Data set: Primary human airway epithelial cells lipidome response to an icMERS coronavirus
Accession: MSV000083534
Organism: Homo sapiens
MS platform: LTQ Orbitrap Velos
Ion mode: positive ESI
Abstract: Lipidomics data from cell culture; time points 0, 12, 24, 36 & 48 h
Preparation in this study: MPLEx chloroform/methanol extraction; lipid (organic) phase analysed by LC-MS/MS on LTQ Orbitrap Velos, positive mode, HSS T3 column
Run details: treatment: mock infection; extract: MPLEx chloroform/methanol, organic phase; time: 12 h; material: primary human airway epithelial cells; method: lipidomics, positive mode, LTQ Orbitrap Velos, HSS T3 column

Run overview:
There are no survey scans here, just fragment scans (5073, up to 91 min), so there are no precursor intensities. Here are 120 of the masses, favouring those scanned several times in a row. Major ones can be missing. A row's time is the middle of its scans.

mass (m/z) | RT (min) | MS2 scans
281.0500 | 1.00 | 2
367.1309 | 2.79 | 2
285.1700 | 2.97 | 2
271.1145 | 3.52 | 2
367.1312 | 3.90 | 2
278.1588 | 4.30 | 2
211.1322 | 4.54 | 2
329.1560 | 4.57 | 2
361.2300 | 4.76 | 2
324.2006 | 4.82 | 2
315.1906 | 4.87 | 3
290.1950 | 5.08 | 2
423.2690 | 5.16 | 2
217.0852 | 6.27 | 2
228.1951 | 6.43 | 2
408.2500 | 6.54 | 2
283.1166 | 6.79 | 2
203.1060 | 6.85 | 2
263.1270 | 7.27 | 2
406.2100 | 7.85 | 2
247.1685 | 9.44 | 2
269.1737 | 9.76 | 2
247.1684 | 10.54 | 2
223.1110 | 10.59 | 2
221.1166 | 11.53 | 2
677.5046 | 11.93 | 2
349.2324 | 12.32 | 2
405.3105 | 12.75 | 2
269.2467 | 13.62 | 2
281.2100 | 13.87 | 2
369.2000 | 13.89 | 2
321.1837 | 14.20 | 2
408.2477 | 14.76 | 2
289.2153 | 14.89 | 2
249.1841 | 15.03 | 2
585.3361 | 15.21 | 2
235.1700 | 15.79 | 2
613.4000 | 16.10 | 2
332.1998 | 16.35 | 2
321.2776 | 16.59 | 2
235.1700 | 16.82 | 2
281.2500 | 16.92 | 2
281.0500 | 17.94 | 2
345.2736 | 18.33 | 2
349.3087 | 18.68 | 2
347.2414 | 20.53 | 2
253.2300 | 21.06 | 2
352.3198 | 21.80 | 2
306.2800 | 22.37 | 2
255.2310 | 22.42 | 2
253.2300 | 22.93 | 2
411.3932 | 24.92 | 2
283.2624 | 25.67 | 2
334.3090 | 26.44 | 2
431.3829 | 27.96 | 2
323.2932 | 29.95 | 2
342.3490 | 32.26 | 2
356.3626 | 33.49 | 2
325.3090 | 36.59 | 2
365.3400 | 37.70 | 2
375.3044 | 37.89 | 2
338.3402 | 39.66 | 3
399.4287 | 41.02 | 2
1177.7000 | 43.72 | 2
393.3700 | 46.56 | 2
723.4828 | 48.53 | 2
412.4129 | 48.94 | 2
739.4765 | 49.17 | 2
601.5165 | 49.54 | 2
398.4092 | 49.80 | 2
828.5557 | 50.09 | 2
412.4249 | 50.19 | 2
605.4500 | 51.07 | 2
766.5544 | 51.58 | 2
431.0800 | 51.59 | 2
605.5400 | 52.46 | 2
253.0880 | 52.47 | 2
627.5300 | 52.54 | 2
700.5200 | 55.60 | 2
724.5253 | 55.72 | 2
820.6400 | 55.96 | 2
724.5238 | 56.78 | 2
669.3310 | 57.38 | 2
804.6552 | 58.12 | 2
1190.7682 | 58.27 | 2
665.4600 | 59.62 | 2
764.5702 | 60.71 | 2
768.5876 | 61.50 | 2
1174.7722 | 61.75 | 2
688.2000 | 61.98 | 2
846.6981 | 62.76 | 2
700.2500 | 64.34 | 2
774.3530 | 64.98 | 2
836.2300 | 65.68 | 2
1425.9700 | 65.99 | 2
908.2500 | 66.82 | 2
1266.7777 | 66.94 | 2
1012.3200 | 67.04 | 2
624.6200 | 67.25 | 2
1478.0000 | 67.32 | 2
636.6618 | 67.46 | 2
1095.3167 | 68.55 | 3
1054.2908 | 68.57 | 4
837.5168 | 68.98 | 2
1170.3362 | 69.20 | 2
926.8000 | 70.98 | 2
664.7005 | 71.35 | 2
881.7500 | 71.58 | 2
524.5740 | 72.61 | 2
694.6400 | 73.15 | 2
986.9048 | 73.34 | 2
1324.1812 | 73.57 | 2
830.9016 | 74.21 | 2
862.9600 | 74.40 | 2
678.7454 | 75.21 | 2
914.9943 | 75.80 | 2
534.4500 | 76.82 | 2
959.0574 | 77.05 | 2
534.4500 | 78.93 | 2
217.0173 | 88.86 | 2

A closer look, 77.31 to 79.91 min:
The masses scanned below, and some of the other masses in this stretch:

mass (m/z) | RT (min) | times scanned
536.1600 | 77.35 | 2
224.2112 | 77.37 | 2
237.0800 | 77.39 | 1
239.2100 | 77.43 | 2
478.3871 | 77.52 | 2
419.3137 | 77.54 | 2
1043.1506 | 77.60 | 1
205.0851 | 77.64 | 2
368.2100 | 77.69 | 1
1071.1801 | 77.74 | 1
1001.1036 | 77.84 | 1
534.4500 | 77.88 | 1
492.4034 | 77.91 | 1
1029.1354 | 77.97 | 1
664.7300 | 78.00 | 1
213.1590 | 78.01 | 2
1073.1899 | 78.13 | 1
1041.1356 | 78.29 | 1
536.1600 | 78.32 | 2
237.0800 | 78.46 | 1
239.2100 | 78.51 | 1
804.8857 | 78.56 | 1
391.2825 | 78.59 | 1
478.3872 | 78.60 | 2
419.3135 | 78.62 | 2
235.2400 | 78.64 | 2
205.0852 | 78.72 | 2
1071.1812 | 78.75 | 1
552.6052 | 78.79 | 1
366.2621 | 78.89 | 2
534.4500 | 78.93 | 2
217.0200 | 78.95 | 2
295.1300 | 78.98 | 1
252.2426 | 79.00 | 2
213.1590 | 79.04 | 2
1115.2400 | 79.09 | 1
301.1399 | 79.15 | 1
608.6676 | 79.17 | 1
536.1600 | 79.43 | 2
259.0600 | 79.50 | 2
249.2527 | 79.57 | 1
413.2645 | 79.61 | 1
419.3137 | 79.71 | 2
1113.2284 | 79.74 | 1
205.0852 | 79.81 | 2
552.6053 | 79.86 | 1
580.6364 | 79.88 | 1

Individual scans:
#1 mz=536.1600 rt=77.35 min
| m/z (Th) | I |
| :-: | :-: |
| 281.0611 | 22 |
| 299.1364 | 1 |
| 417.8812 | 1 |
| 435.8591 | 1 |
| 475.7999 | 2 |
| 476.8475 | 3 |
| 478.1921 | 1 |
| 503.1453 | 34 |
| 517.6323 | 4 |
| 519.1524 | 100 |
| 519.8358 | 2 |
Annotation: Likely siloxane background ion. A better scan would help confirm this. Confidence 0.93.

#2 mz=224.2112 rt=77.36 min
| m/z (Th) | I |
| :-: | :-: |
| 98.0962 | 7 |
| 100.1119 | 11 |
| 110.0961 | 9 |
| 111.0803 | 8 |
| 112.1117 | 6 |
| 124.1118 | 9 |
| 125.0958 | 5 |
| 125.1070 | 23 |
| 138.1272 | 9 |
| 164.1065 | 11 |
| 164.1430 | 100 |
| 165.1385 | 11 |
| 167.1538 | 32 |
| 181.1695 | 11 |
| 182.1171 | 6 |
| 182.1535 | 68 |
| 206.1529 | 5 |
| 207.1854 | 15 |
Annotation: Ion C13H26N3+, likely [M+H]+ of C13H25N3; structure open. Confidence 0.87.
Peaks: m/z 98.0962 C6H12N+ | m/z 100.1119 C6H14N+ | m/z 110.0961 C7H12N+ | m/z 112.1117 C7H14N+ | m/z 124.1118 C8H14N+ | m/z 125.1070 C7H13N2+ | m/z 138.1272 C9H16N+ | m/z 164.1430 C11H18N+ | m/z 165.1385 C10H17N2+ | m/z 167.1538 C10H19N2+ | m/z 181.1695 C11H21N2+ | m/z 207.1854 C13H23N2+
Candidates for C13H25N3 [M+H]+, with the chance of each: CC(C)C1N2CC3(C)CN1CC(C)(C2)C3N 0.11 | not listed 0.89

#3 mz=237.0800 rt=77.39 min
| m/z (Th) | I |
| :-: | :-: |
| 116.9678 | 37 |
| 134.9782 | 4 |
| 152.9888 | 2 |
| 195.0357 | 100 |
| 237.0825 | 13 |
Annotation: Likely inorganic or metal-containing ion. Confidence 0.93.

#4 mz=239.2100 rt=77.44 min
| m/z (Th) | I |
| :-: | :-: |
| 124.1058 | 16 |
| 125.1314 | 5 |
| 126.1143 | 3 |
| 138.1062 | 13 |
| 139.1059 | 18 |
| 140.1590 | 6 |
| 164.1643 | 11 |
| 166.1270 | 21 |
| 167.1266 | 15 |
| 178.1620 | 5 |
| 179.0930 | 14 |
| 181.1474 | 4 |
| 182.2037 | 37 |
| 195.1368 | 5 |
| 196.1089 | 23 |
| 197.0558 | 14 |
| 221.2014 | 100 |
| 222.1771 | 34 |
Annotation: Ion formula C14H27N2O+; adduct and structure open. A better scan would help confirm this. Much of the strong signal is not assigned to this ion.

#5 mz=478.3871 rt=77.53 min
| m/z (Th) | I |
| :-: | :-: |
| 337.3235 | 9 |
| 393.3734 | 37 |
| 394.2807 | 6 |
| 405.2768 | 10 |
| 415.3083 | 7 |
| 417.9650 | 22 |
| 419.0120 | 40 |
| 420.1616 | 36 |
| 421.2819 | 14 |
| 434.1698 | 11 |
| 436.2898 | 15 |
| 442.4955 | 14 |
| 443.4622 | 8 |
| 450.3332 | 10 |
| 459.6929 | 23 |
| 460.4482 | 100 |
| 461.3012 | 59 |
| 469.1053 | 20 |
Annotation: Best ion formula, uncertain: C29H52NO4+. Much of the strong signal is not assigned to this ion.

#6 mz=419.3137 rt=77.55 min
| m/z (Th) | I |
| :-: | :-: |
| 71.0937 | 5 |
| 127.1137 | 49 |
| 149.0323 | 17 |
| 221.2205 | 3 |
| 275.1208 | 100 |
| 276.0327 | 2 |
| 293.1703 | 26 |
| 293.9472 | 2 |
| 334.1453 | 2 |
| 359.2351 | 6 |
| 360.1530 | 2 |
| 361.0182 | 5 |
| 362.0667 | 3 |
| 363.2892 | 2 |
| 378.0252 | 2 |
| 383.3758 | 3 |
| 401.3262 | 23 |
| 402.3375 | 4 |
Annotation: Best ion formula, uncertain: C26H43O4+. A better scan would help confirm this. Much of the strong signal is not assigned to this ion.

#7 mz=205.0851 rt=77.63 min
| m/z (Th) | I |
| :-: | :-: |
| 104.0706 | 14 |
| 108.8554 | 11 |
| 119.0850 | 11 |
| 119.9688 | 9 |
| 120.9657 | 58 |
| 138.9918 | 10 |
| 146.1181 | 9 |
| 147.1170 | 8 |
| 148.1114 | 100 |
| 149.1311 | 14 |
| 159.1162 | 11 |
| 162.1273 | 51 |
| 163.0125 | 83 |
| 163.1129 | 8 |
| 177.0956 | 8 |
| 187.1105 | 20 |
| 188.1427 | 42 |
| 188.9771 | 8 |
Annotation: Best ion formula, uncertain: C12H13O3+. This spectrum alone may not be enough to confirm it.

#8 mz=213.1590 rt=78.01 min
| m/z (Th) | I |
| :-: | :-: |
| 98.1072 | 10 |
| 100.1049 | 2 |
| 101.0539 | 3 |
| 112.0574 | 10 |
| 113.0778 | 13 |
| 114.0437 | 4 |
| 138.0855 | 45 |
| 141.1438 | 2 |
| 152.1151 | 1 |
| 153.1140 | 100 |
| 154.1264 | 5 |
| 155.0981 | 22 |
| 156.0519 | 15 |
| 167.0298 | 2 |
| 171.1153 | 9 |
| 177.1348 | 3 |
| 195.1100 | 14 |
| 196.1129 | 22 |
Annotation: Best ion formula, uncertain: C11H21N2O2+. Much of the strong signal is not assigned to this ion.

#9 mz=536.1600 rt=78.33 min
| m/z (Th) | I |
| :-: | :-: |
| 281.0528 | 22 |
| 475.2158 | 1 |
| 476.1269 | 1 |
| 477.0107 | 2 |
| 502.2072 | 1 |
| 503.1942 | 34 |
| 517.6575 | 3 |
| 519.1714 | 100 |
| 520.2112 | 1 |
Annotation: Likely siloxane background ion. A better scan would help confirm this. Confidence 0.93.

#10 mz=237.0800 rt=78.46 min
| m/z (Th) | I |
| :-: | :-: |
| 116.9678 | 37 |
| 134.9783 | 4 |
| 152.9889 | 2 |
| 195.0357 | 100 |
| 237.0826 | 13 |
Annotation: Likely inorganic or metal-containing ion. Confidence 0.93.

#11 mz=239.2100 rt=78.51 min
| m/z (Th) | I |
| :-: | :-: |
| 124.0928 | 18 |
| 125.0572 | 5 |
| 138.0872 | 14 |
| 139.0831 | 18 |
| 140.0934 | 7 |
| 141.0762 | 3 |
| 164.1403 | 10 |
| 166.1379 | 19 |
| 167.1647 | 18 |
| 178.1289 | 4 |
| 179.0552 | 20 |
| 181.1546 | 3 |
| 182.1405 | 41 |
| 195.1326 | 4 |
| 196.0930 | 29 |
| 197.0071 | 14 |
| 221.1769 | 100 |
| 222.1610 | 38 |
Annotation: Best ion formula, uncertain: C14H27N2O+. A better scan would help confirm this. Much of the strong signal is not assigned to this ion.

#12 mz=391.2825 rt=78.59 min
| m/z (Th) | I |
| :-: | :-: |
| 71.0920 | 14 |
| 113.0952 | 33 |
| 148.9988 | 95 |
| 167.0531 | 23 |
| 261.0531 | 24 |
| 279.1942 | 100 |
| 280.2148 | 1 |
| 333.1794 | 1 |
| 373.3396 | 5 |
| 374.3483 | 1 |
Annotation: Best ion formula, uncertain: C24H39O4+. Much of the strong signal is not assigned to this ion.

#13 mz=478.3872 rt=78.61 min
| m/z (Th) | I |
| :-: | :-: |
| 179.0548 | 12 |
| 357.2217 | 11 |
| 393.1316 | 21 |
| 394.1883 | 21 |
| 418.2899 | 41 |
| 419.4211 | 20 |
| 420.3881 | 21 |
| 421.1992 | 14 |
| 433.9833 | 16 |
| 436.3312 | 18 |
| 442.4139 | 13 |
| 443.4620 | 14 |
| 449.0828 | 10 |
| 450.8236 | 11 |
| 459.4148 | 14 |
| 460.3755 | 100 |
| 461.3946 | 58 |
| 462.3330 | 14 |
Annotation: Best ion formula, uncertain: C29H52NO4+.

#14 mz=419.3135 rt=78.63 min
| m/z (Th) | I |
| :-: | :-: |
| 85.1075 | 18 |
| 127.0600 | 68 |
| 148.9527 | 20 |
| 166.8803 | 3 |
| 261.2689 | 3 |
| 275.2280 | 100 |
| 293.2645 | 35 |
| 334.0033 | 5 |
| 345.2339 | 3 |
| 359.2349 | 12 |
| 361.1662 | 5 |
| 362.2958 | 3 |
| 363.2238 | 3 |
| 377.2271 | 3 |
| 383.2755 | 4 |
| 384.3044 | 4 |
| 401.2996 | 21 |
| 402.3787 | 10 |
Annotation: Best ion formula, uncertain: C26H43O4+. A better scan would help confirm this. Much of the strong signal is not assigned to this ion.

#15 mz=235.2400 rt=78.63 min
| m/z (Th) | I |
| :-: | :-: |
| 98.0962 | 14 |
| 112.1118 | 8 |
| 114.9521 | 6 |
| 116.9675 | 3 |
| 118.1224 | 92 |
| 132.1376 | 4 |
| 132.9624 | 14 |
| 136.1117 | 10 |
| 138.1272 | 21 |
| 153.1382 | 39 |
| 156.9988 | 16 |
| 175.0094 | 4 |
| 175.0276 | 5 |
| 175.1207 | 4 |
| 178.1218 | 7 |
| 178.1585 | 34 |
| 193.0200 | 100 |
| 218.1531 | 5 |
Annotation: The ion at 118.1224 would be the monomer if this is a proton-bound dimer.

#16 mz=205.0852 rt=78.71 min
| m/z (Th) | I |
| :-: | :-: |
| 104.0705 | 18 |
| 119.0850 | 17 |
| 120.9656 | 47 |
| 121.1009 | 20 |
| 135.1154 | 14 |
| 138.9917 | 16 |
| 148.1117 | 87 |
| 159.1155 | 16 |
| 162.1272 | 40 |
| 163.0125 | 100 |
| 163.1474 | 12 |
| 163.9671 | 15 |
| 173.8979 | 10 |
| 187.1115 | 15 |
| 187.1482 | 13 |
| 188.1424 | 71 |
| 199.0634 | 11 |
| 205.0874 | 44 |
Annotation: Mass differences fit C3H2O3 to 119.0850. Small ions: 121.1009 C9H13+, 119.0850 C9H11+.

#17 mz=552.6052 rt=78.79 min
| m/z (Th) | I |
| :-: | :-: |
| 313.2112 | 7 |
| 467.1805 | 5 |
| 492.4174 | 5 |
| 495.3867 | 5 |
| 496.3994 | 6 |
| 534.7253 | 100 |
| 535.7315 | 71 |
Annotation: Best ion formula, uncertain: C37H78NO+. A better scan would help confirm this.

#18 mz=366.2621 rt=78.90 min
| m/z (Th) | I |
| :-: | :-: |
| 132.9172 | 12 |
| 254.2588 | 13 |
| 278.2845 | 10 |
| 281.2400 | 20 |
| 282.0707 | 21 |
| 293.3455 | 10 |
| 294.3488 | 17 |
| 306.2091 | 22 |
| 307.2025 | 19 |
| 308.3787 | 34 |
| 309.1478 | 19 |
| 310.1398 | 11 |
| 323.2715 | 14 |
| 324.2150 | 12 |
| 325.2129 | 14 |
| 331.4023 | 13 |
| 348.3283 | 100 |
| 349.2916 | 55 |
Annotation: Best ion formula, uncertain: C21H36NO4+. Much of the strong signal is not assigned to this ion.

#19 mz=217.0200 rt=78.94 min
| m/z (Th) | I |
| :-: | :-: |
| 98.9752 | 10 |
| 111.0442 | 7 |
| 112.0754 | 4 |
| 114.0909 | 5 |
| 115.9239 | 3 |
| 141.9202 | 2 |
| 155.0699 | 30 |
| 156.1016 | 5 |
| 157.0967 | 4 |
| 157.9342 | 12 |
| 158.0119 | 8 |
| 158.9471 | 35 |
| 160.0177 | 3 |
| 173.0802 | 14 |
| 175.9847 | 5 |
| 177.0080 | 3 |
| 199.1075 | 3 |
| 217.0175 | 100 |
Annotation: No annotation.

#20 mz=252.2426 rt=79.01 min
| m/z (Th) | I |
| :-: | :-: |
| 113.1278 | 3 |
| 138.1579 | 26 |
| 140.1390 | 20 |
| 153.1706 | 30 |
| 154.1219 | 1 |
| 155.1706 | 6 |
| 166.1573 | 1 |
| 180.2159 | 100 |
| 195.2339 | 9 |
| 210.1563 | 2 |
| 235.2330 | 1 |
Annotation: Ion formula C15H30N3+; adduct and structure open. A better scan would help confirm this. Much of the strong signal is not assigned to this ion.

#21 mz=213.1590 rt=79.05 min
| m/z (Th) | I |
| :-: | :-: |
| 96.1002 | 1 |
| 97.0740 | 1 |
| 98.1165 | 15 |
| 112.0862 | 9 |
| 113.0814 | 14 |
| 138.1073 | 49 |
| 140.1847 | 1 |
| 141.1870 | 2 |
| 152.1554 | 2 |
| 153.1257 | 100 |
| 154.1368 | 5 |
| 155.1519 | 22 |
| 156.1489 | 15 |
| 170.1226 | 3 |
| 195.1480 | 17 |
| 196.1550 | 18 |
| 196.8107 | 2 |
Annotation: Best ion formula, uncertain: C11H21N2O2+. Much of the strong signal is not assigned to this ion.

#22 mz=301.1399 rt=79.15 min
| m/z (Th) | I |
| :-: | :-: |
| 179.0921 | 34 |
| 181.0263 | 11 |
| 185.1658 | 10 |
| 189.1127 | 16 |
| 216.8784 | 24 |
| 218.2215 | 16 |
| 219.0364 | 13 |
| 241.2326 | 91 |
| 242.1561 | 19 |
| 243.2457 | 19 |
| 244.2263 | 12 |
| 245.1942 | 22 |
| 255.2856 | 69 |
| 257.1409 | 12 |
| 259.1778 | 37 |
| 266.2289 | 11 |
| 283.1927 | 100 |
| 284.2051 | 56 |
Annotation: Best ion formula, uncertain: C16H22NaO4+.

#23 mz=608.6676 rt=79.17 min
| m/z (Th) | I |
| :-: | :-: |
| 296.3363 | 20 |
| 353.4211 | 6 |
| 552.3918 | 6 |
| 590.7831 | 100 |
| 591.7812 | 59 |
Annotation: Likely inorganic or metal-containing ion. A better scan would help confirm this. Confidence 0.78.

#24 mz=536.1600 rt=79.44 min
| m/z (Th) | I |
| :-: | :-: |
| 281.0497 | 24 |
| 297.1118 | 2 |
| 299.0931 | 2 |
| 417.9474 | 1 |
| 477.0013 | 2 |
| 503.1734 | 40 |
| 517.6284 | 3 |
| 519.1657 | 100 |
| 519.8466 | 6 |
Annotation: Likely siloxane background ion. A better scan would help confirm this. Confidence 0.93.

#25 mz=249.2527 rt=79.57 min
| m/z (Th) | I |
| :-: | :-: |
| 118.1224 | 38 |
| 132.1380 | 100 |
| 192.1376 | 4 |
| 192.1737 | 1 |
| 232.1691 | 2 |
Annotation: Small ions: 132.1380 C7H18NO+, 118.1224 C6H16NO+.

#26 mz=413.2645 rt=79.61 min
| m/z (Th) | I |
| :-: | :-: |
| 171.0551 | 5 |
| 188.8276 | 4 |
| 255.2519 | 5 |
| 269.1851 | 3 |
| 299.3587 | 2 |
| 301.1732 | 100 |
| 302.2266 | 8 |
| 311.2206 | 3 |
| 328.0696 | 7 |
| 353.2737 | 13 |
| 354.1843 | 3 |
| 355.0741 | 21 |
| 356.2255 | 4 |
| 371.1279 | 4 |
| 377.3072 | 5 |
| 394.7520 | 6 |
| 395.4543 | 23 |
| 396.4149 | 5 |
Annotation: Best ion formula, uncertain: C24H38NaO4+.

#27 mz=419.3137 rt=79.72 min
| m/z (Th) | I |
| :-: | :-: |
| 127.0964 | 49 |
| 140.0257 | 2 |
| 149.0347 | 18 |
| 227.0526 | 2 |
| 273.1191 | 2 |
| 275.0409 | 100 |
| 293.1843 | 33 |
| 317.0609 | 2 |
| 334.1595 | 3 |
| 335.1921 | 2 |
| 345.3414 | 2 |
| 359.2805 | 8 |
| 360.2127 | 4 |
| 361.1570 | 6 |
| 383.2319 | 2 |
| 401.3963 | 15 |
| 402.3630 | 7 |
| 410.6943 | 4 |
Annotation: Best ion formula, uncertain: C26H43O4+. A better scan would help confirm this. Much of the strong signal is not assigned to this ion.

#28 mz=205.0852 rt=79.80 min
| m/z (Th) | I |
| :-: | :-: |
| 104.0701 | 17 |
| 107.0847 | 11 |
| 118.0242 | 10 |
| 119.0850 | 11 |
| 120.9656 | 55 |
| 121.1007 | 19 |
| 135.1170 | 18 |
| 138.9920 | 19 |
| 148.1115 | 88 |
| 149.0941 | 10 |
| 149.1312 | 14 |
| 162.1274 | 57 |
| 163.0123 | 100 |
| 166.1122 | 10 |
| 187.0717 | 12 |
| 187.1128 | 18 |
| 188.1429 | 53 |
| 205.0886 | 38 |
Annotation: Best ion formula, uncertain: C12H13O3+. This spectrum alone may not be enough to confirm it.

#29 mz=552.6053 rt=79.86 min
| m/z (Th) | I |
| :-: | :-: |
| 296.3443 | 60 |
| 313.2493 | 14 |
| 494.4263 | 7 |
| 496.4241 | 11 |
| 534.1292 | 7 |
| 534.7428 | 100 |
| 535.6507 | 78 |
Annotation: Best ion formula, uncertain: C37H78NO+.

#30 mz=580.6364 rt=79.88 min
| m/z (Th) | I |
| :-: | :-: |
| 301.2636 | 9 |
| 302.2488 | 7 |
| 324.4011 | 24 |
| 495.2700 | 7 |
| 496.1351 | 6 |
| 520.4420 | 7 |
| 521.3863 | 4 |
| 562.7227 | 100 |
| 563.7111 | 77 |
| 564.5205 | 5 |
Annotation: Likely inorganic or metal-containing ion. A better scan would help confirm this. Confidence 0.78.

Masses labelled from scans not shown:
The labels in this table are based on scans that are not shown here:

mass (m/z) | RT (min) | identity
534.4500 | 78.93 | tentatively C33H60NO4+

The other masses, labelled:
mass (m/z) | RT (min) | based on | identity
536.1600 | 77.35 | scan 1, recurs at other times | probably a siloxane background ion (perhaps background, or a peak's tail)
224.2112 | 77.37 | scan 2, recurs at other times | probably C13H25N3 [M+H]+ (perhaps background, or a peak's tail)
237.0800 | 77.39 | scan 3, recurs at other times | probably an inorganic or metal-containing ion (perhaps background, or a peak's tail)
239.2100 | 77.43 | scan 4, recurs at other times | probably C14H27N2O+ (the spectrum may be mixed) (perhaps background, or a peak's tail)
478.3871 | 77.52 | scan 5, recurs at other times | tentatively C29H52NO4+ (the spectrum may be mixed) (perhaps background, or a peak's tail)
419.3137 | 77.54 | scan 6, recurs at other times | tentatively C26H43O4+ (the spectrum may be mixed) (perhaps background, or a peak's tail)
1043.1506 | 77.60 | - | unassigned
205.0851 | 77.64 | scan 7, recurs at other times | tentatively C12H13O3+ (perhaps background, or a peak's tail)
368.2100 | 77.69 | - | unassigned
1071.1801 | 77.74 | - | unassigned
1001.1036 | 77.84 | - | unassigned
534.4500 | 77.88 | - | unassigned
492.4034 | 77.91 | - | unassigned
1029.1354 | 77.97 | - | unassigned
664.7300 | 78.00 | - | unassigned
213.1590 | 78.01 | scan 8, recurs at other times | tentatively C11H21N2O2+ (the spectrum may be mixed) (perhaps background, or a peak's tail)
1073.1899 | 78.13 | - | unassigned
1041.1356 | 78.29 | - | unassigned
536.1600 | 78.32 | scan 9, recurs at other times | probably a siloxane background ion (perhaps background, or a peak's tail)
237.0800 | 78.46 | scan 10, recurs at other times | probably an inorganic or metal-containing ion (perhaps background, or a peak's tail)
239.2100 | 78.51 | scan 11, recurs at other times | tentatively C14H27N2O+ (the spectrum may be mixed) (perhaps background, or a peak's tail)
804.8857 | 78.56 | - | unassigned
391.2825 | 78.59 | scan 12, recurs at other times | tentatively C24H39O4+ (the spectrum may be mixed) (perhaps background, or a peak's tail)
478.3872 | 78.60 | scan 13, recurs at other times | tentatively C29H52NO4+ (perhaps background, or a peak's tail)
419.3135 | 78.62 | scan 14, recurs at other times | tentatively C26H43O4+ (the spectrum may be mixed) (perhaps background, or a peak's tail)
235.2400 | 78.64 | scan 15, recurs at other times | unassigned (perhaps background, or a peak's tail)
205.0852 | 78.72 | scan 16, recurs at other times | unassigned (perhaps background, or a peak's tail)
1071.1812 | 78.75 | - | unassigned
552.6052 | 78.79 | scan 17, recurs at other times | tentatively C37H78NO+ (perhaps background, or a peak's tail)
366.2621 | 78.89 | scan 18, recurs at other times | tentatively C21H36NO4+ (the spectrum may be mixed) (perhaps background, or a peak's tail)
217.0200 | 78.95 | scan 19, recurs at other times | unassigned (perhaps background, or a peak's tail)
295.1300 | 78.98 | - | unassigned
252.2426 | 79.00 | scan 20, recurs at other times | probably C15H30N3+ (the spectrum may be mixed) (perhaps background, or a peak's tail)
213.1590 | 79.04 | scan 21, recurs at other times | tentatively C11H21N2O2+ (the spectrum may be mixed) (perhaps background, or a peak's tail)
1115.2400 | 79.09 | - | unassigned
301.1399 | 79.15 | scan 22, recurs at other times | tentatively C16H22NaO4+ (perhaps background, or a peak's tail)
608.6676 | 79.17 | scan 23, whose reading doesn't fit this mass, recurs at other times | unassigned (perhaps background, or a peak's tail)
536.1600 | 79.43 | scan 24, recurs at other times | probably a siloxane background ion (perhaps background, or a peak's tail)
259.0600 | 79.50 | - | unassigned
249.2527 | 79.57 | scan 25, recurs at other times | unassigned (perhaps background, or a peak's tail)
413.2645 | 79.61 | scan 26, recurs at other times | tentatively C24H38NaO4+ (perhaps background, or a peak's tail)
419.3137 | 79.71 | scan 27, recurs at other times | tentatively C26H43O4+ (the spectrum may be mixed) (perhaps background, or a peak's tail)
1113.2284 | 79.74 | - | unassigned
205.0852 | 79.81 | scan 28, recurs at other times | tentatively C12H13O3+ (perhaps background, or a peak's tail)
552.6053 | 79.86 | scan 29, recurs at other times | tentatively C37H78NO+ (perhaps background, or a peak's tail)
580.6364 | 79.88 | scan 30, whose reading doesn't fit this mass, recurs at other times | unassigned (perhaps background, or a peak's tail)